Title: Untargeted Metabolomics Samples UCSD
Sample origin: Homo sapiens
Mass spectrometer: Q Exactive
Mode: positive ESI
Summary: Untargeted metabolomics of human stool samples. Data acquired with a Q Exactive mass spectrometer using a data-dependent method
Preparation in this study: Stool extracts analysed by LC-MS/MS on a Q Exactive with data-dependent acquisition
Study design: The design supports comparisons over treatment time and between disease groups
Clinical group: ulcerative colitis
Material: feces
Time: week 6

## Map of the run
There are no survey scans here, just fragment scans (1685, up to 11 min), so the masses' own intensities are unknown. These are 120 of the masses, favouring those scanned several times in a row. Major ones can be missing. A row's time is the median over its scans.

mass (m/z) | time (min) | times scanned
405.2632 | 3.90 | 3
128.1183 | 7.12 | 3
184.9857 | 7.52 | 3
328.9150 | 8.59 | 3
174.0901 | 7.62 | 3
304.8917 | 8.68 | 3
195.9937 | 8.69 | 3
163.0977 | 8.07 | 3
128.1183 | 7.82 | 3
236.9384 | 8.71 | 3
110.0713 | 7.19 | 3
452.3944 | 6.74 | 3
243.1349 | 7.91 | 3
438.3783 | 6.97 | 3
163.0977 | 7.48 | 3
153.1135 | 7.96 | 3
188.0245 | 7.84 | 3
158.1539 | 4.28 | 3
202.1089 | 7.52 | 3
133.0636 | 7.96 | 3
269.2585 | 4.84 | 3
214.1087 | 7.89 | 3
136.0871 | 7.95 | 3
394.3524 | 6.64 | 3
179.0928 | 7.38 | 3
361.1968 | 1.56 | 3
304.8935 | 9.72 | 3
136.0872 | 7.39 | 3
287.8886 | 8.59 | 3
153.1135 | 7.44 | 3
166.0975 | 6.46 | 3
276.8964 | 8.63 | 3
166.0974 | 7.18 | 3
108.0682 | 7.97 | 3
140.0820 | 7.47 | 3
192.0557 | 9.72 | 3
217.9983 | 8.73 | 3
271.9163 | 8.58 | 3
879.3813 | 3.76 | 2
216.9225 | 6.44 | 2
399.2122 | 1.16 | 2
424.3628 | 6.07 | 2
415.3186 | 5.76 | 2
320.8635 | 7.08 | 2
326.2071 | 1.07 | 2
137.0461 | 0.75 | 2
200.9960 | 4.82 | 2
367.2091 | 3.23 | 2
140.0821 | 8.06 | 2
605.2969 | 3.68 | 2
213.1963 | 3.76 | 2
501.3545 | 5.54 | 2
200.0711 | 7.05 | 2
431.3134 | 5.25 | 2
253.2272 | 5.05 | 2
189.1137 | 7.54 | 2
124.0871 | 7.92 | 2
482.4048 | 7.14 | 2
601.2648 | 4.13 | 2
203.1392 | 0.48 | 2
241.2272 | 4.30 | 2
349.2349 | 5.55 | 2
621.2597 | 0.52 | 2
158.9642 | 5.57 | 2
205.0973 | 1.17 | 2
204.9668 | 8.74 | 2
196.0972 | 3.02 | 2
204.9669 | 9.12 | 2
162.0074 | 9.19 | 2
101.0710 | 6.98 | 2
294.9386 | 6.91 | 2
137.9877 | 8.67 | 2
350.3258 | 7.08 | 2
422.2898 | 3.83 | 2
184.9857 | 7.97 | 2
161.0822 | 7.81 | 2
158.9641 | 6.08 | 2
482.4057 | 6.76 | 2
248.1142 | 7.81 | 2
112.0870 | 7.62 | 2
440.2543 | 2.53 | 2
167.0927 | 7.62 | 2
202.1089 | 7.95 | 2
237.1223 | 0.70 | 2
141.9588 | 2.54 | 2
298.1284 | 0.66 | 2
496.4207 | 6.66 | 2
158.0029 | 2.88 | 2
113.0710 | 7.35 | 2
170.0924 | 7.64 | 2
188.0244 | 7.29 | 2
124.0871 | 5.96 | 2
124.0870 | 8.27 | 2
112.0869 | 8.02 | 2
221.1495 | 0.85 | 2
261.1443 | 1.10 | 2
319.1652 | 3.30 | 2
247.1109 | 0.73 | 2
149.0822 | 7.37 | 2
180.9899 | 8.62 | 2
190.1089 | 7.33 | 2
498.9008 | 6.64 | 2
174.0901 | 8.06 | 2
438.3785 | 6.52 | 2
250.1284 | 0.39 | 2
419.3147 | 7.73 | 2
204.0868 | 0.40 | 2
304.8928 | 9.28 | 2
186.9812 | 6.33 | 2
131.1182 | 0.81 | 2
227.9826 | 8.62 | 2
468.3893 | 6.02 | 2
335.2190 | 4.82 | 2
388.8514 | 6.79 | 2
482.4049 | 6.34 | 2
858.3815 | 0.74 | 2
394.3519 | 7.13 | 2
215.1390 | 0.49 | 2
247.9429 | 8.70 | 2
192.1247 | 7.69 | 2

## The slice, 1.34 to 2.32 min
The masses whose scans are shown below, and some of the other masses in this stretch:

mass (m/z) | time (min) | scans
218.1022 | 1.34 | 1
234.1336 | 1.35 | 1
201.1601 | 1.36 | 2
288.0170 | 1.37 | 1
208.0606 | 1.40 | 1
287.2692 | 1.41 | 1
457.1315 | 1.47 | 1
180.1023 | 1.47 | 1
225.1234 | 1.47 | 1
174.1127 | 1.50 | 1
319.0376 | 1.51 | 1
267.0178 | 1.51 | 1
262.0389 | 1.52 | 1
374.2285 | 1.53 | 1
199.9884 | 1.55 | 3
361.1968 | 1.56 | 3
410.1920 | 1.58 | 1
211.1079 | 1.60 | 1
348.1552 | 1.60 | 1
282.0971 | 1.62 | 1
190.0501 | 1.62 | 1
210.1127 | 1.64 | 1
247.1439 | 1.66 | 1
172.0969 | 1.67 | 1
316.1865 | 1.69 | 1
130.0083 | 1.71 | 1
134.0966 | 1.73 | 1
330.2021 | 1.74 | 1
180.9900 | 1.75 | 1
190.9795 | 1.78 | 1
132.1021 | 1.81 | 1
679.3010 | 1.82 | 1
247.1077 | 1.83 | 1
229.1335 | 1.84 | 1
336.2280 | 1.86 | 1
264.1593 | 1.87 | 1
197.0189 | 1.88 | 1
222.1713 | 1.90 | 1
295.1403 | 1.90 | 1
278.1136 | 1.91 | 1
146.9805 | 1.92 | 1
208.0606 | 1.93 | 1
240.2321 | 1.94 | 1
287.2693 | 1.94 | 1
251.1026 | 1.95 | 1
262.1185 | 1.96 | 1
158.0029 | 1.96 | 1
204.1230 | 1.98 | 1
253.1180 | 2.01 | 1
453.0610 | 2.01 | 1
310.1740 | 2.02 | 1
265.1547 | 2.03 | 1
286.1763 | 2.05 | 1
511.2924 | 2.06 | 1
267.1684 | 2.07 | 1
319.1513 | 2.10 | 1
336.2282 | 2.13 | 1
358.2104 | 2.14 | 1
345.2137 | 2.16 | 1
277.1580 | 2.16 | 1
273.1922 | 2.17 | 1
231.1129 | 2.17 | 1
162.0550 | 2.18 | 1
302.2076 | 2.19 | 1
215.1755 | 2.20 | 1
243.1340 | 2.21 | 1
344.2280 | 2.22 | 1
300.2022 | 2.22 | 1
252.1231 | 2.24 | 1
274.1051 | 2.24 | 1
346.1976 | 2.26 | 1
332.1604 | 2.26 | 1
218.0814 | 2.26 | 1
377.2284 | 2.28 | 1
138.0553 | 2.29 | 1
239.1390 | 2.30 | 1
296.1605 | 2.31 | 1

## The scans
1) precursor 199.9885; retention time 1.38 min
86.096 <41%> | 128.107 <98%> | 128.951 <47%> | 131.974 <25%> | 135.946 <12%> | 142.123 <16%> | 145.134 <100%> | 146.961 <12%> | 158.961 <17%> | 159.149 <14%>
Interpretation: Reads as inorganic or metal-containing ion. Estimated probability 0.80.

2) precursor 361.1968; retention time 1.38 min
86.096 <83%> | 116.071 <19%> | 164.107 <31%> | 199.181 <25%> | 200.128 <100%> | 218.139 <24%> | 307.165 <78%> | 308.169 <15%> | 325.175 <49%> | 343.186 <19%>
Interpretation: Peaks explained: 307.165 C16H23N2O4+, 200.128 C10H18NO3+, 86.096 C5H12N+. Ion C16H29N2O7+, likely [M+H]+ of C16H28N2O7; structure open. Estimated probability 0.88. Class: Carboxylic acids and derivatives.

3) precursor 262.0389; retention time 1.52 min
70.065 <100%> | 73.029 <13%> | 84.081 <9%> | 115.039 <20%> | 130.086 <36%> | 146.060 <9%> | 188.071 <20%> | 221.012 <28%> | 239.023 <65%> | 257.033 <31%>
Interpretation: By mass alone: 115.039 C5H7O3+, 84.081 C5H10N+, 73.029 C3H5O2+, 70.065 C4H8N+.

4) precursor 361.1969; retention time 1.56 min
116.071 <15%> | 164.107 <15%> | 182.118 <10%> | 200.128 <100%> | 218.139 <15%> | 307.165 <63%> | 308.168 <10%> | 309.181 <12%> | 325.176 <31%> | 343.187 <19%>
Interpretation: Assigned product ions: 325.176 C16H25N2O5+, 307.165 C16H23N2O4+, 200.128 C10H18NO3+. Ion C16H29N2O7+, likely [M+H]+ of C16H28N2O7; structure open. Estimated probability 0.77. Class: Carboxylic acids and derivatives.

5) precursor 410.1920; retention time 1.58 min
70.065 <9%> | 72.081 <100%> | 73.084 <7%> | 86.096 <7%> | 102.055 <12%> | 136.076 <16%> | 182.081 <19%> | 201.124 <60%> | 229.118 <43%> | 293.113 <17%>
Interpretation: Assigned ions: 293.113 C14H17N2O5+, 229.118 C10H17N2O4+, 201.124 C9H17N2O3+, 182.081 C9H12NO3+, 136.076 C8H10NO+, 72.081 C4H10N+. Ion C19H28N3O7+, likely [M+H]+ of C19H27N3O7; structure open. Estimated probability 0.98. Class: Polypeptides.
Ranked candidates for C19H27N3O7 [M+H]+:
- Val-Glu-Tyr, CC(C)C(N)C(=O)NC(CCC(=O)O)C(=O)NC(Cc1ccc(O)cc1)C(=O)O (0.44)
- Glu-Val-Tyr, CC(C)C(NC(=O)C(N)CCC(=O)O)C(=O)NC(Cc1ccc(O)cc1)C(=O)O (0.05)
- none of these (0.51)

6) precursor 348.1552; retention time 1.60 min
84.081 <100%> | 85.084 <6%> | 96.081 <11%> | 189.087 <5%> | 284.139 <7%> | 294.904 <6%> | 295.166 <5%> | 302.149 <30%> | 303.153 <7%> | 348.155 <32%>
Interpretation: Neutral losses: CH2O2 to 302.149. Ion formula probably C17H22N3O5+. Another ion of the same compound would help confirm this. Estimated probability 0.81.

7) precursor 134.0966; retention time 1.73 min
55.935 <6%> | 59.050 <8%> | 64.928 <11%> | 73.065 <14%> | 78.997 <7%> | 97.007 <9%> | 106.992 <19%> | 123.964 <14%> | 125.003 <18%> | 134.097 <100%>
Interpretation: No confident match or formula.

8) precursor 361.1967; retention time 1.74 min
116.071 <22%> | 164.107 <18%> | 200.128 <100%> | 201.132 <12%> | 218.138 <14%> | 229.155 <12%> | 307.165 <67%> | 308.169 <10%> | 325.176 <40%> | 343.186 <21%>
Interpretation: Peaks explained: 307.165 C16H23N2O4+, 200.128 C10H18NO3+. Ion C16H29N2O7+, likely [M+H]+ of C16H28N2O7; structure open. Estimated probability 0.77. Class: Carboxylic acids and derivatives.

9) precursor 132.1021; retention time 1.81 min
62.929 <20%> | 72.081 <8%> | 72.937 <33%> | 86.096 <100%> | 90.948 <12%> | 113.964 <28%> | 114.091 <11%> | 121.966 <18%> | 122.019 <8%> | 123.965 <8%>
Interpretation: Fragment formulas: 114.091 C6H12NO+, 86.096 C5H12N+, 72.081 C4H10N+. Ion C6H14NO2+, likely [M+H]+ of C6H13NO2; structure open. Estimated probability 0.96.
Ranked candidates for C6H13NO2 [M+H]+:
- Leucine, CC(C)CC(N)C(=O)O (0.28)
- Isoleucine, CCC(C)C(N)C(=O)O (0.12)
- Norleucine, CCCCC(N)C(=O)O (0.05)
- none of these (0.55)

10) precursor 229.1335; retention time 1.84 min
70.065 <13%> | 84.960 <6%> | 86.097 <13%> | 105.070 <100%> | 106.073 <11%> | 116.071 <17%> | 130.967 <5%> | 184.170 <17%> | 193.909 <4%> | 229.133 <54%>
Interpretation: Composition C14H17N2O+; not identified further. Another ion of the same compound would help confirm this. Estimated probability 0.91.

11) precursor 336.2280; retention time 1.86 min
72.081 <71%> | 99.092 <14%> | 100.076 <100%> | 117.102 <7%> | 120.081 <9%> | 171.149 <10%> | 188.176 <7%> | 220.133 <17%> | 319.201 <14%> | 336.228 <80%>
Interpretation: Peaks explained: 319.201 C18H27N2O3+, 220.133 C13H18NO2+, 171.149 C9H19N2O+, 100.076 C5H10NO+, 99.092 C5H11N2+, 72.081 C4H10N+. Ion C18H30N3O3+, likely [M+H]+ of C18H29N3O3; structure open. Estimated probability 0.87.

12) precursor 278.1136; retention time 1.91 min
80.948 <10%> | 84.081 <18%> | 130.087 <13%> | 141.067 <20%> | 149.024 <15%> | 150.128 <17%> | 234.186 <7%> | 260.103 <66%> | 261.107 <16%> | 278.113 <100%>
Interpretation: Peaks explained: 260.103 C13H14N3O3+, 141.067 C6H9N2O2+, 84.081 C5H10N+. Composition C13H16N3O4+; not identified further. Estimated probability 0.95.

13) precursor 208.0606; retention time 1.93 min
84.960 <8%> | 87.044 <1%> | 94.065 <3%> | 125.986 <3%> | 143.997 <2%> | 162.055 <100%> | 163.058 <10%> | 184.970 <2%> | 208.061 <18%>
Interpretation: Ion C10H10NO4+, likely [M+H]+ of C10H9NO4; structure open. Estimated probability 0.92.

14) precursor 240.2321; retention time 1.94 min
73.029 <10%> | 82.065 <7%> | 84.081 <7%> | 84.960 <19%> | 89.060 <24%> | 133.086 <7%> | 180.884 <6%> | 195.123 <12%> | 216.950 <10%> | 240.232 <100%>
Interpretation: Ion formula probably C15H30NO+. This spectrum alone may not be enough to confirm it.

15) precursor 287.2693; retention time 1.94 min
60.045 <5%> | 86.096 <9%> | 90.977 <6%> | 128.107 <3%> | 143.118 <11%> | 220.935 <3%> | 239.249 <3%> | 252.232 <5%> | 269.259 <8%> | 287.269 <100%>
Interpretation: Assigned ions: 269.259 C16H33N2O+, 143.118 C7H15N2O+, 86.096 C5H12N+. Composition C16H35N2O2+; not identified further. Estimated probability 0.99.

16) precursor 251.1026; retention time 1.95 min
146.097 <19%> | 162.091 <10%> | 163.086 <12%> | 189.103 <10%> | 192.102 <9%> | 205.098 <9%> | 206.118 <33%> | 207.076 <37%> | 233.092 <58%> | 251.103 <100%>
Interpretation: Peaks explained: 233.092 C12H13N2O3+, 207.076 C10H11N2O3+, 163.086 C9H11N2O+, 146.097 C10H12N+. Composition C12H15N2O4+; not identified further. Estimated probability 0.99.

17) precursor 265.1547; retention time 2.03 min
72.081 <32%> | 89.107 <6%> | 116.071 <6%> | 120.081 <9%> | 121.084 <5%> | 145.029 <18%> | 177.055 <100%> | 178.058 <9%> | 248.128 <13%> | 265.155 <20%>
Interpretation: Fragments: 248.128 C14H18NO3+, 177.055 C10H9O3+, 145.029 C9H5O2+, 72.081 C4H10N+. Tentative: Feruloylputrescine (C14H20N2O3, [M+H]+), C(=Cc1ccc(O)c(OC)c1)C(=O)NCCCCN, or a close isomer.

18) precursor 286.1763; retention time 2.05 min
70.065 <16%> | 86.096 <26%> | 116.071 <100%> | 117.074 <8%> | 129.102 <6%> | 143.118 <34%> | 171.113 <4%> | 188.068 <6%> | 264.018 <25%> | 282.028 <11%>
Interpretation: Fragments: 143.118 C7H15N2O+, 116.071 C5H10NO2+, 86.096 C5H12N+. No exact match. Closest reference: H-Ile-Pro-OH, CCC(C)C(N)C(=O)N1CCCC1C(=O)O ([M+H]+ 229.1547), shifted by +57.0215 (+C2H3NO). 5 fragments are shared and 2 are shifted. So [M+H]+ of C13H23N3O4. The scaffold is a hypothesis.

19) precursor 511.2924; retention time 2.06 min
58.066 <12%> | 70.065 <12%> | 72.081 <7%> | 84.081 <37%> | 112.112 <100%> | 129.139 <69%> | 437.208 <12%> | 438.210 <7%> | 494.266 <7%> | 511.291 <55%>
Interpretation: By mass alone: 129.139 C7H17N2+, 112.112 C7H14N+, 84.081 C5H10N+, 70.065 C4H8N+, 58.066 C3H8N+. Tentative formulas, best first: C28H39N4O5+ 0.18; C27H44ClN2O5+ 0.12.

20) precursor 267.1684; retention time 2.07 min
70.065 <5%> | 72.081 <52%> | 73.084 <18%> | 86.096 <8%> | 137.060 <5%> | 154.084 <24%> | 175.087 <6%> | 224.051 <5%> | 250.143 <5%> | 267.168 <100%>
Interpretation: Assigned product ions: 154.084 C6H13NNaO2+, 86.096 C5H12N+, 72.081 C4H10N+. Ion C12H24N2NaO3+, likely [M+Na]+ of C12H24N2O3; structure open. Estimated probability 0.93. Class: Carboxylic acids and derivatives.
Ranked candidates for C12H24N2O3 [M+Na]+:
- Leucylleucine, CC(C)CC(N)C(=O)NC(CC(C)C)C(=O)O (0.23)
- H-Ile-Leu-OH, CCC(C)C(N)C(=O)NC(CC(C)C)C(=O)O (0.07)
- Isoleucylisoleucine, CCC(C)C(N)C(=O)NC(C(=O)O)C(C)CC (0.06)
- H-Leu-Ile-OH, CCC(C)C(NC(=O)C(N)CC(C)C)C(=O)O (0.04)
- none of these (0.60)

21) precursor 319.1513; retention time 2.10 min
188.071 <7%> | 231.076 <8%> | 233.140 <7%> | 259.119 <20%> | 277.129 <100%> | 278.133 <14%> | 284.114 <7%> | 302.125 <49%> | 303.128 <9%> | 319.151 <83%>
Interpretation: Assigned ions: 302.125 C14H16N5O3+, 277.129 C13H17N4O3+, 259.119 C13H15N4O2+, 231.076 C12H11N2O3+. Ion formula probably C14H19N6O3+. Estimated probability 0.77.

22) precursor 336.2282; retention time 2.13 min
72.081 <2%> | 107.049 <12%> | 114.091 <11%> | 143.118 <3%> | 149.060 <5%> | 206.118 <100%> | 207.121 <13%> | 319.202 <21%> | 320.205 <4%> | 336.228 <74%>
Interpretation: Fragment formulas: 319.202 C18H27N2O3+, 206.118 C12H16NO2+, 107.049 C7H7O+. Ion C18H30N3O3+, likely [M+H]+ of C18H29N3O3; structure open. Estimated probability 0.98. Class: Phenols.
Ranked candidates for C18H29N3O3 [M+H]+:
- CC(=O)NCCCCNCCCNC(=O)CCc1ccc(O)cc1 (in silico) (0.22)
- none of these (0.78)

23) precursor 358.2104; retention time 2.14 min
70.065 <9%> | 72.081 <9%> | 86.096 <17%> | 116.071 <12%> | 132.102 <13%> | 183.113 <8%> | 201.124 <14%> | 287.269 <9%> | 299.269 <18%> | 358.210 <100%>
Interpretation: Appears at about the same time as scan 22, and together they fit one molecule, C18H29N3O3, as [M+H]+ there and [M+Na]+ here. The ion is then C18H29N3NaO3+.

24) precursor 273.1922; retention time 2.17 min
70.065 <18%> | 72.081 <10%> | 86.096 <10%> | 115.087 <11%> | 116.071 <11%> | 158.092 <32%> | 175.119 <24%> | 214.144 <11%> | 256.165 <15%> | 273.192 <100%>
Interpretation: [M+H]+ of C12H24N4O3. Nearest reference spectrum Arg-C6:0, CCCCCC(=O)NC(CCCNC(=N)N)C(=O)O; the fit is partial, so an isomer is as likely.

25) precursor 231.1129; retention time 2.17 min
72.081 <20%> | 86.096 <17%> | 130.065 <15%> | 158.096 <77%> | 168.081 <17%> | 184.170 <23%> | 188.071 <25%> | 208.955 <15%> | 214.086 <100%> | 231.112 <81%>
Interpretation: Assigned product ions: 214.086 C13H12NO2+, 158.096 C11H12N+. Formula C13H14N2O2, ion [M+H]+. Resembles Tetrahydroharman-3-carboxylic acid (CC1NC(C(=O)O)Cc2c1[nH]c1ccccc21) but not peak for peak; possibly an isomer. Belongs to Harmala alkaloids.

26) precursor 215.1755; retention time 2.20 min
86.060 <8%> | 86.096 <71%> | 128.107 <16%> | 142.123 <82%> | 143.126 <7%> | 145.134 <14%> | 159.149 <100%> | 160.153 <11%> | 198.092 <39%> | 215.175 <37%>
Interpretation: Fragment formulas: 159.149 C8H19N2O+, 142.123 C8H16NO+, 128.107 C7H14NO+, 86.096 C5H12N+. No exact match. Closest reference: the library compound, CCC(=O)NCCCCCNC(C)=O ([M+H]+ 201.1598), shifted by +14.0157 (+CH2). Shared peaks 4, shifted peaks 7. That gives C11H22N2O2 ([M+H]+). The link is tentative.

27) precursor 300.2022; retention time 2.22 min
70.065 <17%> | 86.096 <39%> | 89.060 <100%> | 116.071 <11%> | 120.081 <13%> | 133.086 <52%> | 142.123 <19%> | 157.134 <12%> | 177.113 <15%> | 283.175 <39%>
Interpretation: Assigned ions: 283.175 C12H27O7+, 133.086 C6H13O3+, 89.060 C4H9O2+. Composition C12H30NO7+; not identified further. Estimated probability 1.00. Class: Organooxygen compounds.

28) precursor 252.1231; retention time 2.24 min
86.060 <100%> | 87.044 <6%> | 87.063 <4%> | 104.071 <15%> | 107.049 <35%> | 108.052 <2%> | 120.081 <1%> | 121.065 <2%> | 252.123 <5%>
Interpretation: Assigned product ions: 107.049 C7H7O+, 104.071 C4H10NO2+, 87.044 C4H7O2+, 86.060 C4H8NO+. Ion C13H18NO4+, likely [M+H]+ of C13H17NO4; structure open. Estimated probability 0.98. Class: Carboxylic acids and derivatives.
Ranked candidates for C13H17NO4 [M+H]+:
- O=C(O)CCCNC(=O)CCc1ccc(O)cc1 (in silico) (0.21)
- none of these (0.79)

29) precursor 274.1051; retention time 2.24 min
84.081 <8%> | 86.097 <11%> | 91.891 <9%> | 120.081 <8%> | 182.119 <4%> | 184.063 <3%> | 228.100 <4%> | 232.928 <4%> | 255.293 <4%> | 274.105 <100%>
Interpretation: Comes out with scan 28, and together they fit one molecule, C13H17NO4, as [M+H]+ there and [M+Na]+ here. That would make the ion C13H17NNaO4+.

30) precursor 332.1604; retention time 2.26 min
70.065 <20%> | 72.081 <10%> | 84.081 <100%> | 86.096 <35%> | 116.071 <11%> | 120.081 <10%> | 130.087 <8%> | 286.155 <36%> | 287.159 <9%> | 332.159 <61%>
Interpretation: Ion formula probably C17H22N3O4+. Another ion of the same compound would help confirm this. Estimated probability 0.66.

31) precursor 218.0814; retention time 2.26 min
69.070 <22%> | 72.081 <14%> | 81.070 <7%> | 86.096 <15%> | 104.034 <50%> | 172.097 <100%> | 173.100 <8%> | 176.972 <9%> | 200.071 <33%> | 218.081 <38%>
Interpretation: Neutral losses: H2O to 200.071. By mass alone: 81.070 C6H9+, 69.070 C5H9+.

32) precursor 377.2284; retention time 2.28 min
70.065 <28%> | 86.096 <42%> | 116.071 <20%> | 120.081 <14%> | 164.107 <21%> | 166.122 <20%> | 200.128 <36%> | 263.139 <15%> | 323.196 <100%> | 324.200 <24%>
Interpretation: Neutral losses: 3 H2O to 323.196. Assigned ions: 323.196 C17H27N2O4+, 200.128 C10H18NO3+, 86.096 C5H12N+. Ion C17H33N2O7+, likely [M+H]+ of C17H32N2O7; structure open. Estimated probability 0.86.

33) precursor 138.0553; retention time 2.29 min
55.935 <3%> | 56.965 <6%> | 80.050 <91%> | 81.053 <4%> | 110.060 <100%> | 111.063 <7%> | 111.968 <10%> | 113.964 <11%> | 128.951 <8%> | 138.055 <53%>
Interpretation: Peaks explained: 110.060 C6H8NO+, 80.050 C5H6N+. Composition C7H8NO2+; not identified further. Estimated probability 0.94.

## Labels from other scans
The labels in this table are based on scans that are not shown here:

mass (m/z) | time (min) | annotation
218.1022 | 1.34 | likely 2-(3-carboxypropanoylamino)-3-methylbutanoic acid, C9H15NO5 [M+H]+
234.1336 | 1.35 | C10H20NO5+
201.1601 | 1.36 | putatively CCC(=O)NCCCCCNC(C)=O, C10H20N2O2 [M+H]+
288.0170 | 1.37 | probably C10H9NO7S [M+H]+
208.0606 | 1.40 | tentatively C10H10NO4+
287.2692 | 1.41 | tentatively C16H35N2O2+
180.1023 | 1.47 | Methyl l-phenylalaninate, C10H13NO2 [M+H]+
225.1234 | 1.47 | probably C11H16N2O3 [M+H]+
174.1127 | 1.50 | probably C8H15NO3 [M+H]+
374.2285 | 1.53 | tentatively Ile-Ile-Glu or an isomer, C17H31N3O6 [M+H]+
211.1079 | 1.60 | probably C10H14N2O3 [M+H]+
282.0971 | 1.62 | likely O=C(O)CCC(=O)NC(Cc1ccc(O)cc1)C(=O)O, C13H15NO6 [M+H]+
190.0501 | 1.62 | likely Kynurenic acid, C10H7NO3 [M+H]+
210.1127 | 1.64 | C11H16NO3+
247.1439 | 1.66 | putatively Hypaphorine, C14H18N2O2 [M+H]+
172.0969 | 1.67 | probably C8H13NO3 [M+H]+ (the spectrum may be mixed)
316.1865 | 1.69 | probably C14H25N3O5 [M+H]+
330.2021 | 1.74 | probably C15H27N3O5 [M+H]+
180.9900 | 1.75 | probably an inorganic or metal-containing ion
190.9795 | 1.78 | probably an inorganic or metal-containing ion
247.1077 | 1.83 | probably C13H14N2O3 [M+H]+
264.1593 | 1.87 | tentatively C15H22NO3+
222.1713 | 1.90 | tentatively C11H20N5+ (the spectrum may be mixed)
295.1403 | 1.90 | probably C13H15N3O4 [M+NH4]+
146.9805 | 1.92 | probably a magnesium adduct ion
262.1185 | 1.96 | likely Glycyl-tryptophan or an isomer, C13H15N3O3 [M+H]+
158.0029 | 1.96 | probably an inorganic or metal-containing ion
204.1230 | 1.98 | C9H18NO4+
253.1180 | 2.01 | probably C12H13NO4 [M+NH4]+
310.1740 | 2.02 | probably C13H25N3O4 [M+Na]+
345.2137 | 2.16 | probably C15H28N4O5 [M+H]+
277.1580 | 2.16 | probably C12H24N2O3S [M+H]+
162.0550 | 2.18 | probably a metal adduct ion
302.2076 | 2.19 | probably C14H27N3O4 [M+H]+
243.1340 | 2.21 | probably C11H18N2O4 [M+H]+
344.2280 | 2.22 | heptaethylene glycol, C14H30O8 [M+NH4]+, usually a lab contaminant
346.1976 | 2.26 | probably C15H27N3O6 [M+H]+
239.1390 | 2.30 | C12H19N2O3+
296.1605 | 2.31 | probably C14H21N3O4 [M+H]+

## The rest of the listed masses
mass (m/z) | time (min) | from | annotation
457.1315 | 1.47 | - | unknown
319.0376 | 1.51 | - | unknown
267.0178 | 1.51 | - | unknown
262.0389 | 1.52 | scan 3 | unknown
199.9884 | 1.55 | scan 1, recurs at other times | probably an inorganic or metal-containing ion (perhaps background, or a peak's tail)
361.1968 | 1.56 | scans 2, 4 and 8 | probably C16H28N2O7 [M+H]+
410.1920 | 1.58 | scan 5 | probably C19H27N3O7 [M+H]+
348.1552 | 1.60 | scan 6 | tentatively C17H22N3O5+
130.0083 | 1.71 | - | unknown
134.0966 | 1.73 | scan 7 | unknown
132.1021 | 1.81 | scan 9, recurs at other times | probably C6H13NO2 [M+H]+ (perhaps background, or a peak's tail)
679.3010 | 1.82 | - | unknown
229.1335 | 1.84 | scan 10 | probably C14H17N2O+
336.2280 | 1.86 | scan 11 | probably C18H29N3O3 [M+H]+
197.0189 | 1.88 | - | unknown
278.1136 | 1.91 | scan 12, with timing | probably [M+H]+ of the molecule that gives 295.1403 (C13H15N3O4)
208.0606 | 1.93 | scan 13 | probably C10H9NO4 [M+H]+
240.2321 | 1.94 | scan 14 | tentatively C15H30NO+
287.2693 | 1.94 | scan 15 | C16H35N2O2+
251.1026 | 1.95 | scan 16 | C12H15N2O4+
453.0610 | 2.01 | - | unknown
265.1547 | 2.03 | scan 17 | tentatively Feruloylputrescine or an isomer, C14H20N2O3 [M+H]+
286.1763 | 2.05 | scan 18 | probably C13H23N3O4 [M+H]+
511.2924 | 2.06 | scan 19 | unknown
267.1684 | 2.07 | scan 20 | probably C12H24N2O3 [M+Na]+
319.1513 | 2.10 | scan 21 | tentatively C14H19N6O3+
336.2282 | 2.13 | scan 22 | probably C18H29N3O3 [M+H]+
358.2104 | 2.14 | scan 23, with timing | probably [M+Na]+ of the molecule that gives 336.2282 (C18H29N3O3)
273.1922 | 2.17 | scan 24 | tentatively Arg-C6:0 or an isomer, C12H24N4O3 [M+H]+
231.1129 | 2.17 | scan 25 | tentatively Tetrahydroharman-3-carboxylic acid or an isomer, C13H14N2O2 [M+H]+
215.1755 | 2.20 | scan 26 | probably C11H22N2O2 [M+H]+
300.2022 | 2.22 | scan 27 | C12H30NO7+
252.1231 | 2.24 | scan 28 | probably C13H17NO4 [M+H]+
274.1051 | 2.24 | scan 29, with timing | probably [M+Na]+ of the molecule that gives 252.1231 (C13H17NO4)
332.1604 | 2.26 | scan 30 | tentatively C17H22N3O4+
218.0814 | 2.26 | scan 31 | unknown
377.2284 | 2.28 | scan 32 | probably C17H32N2O7 [M+H]+
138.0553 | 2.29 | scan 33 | C7H8NO2+

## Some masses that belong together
- At 1.90 min, 2 masses probably come from one molecule, C13H15N3O4: 295.1403 [M+NH4]+ and 278.1136 [M+H]+.
- At 2.13 min, 2 masses probably come from one molecule, C18H29N3O3: 336.2282 [M+H]+ and 358.2104 [M+Na]+.
- At 2.24 min, 2 masses probably come from one molecule, C13H17NO4: 252.1231 [M+H]+ and 274.1051 [M+Na]+.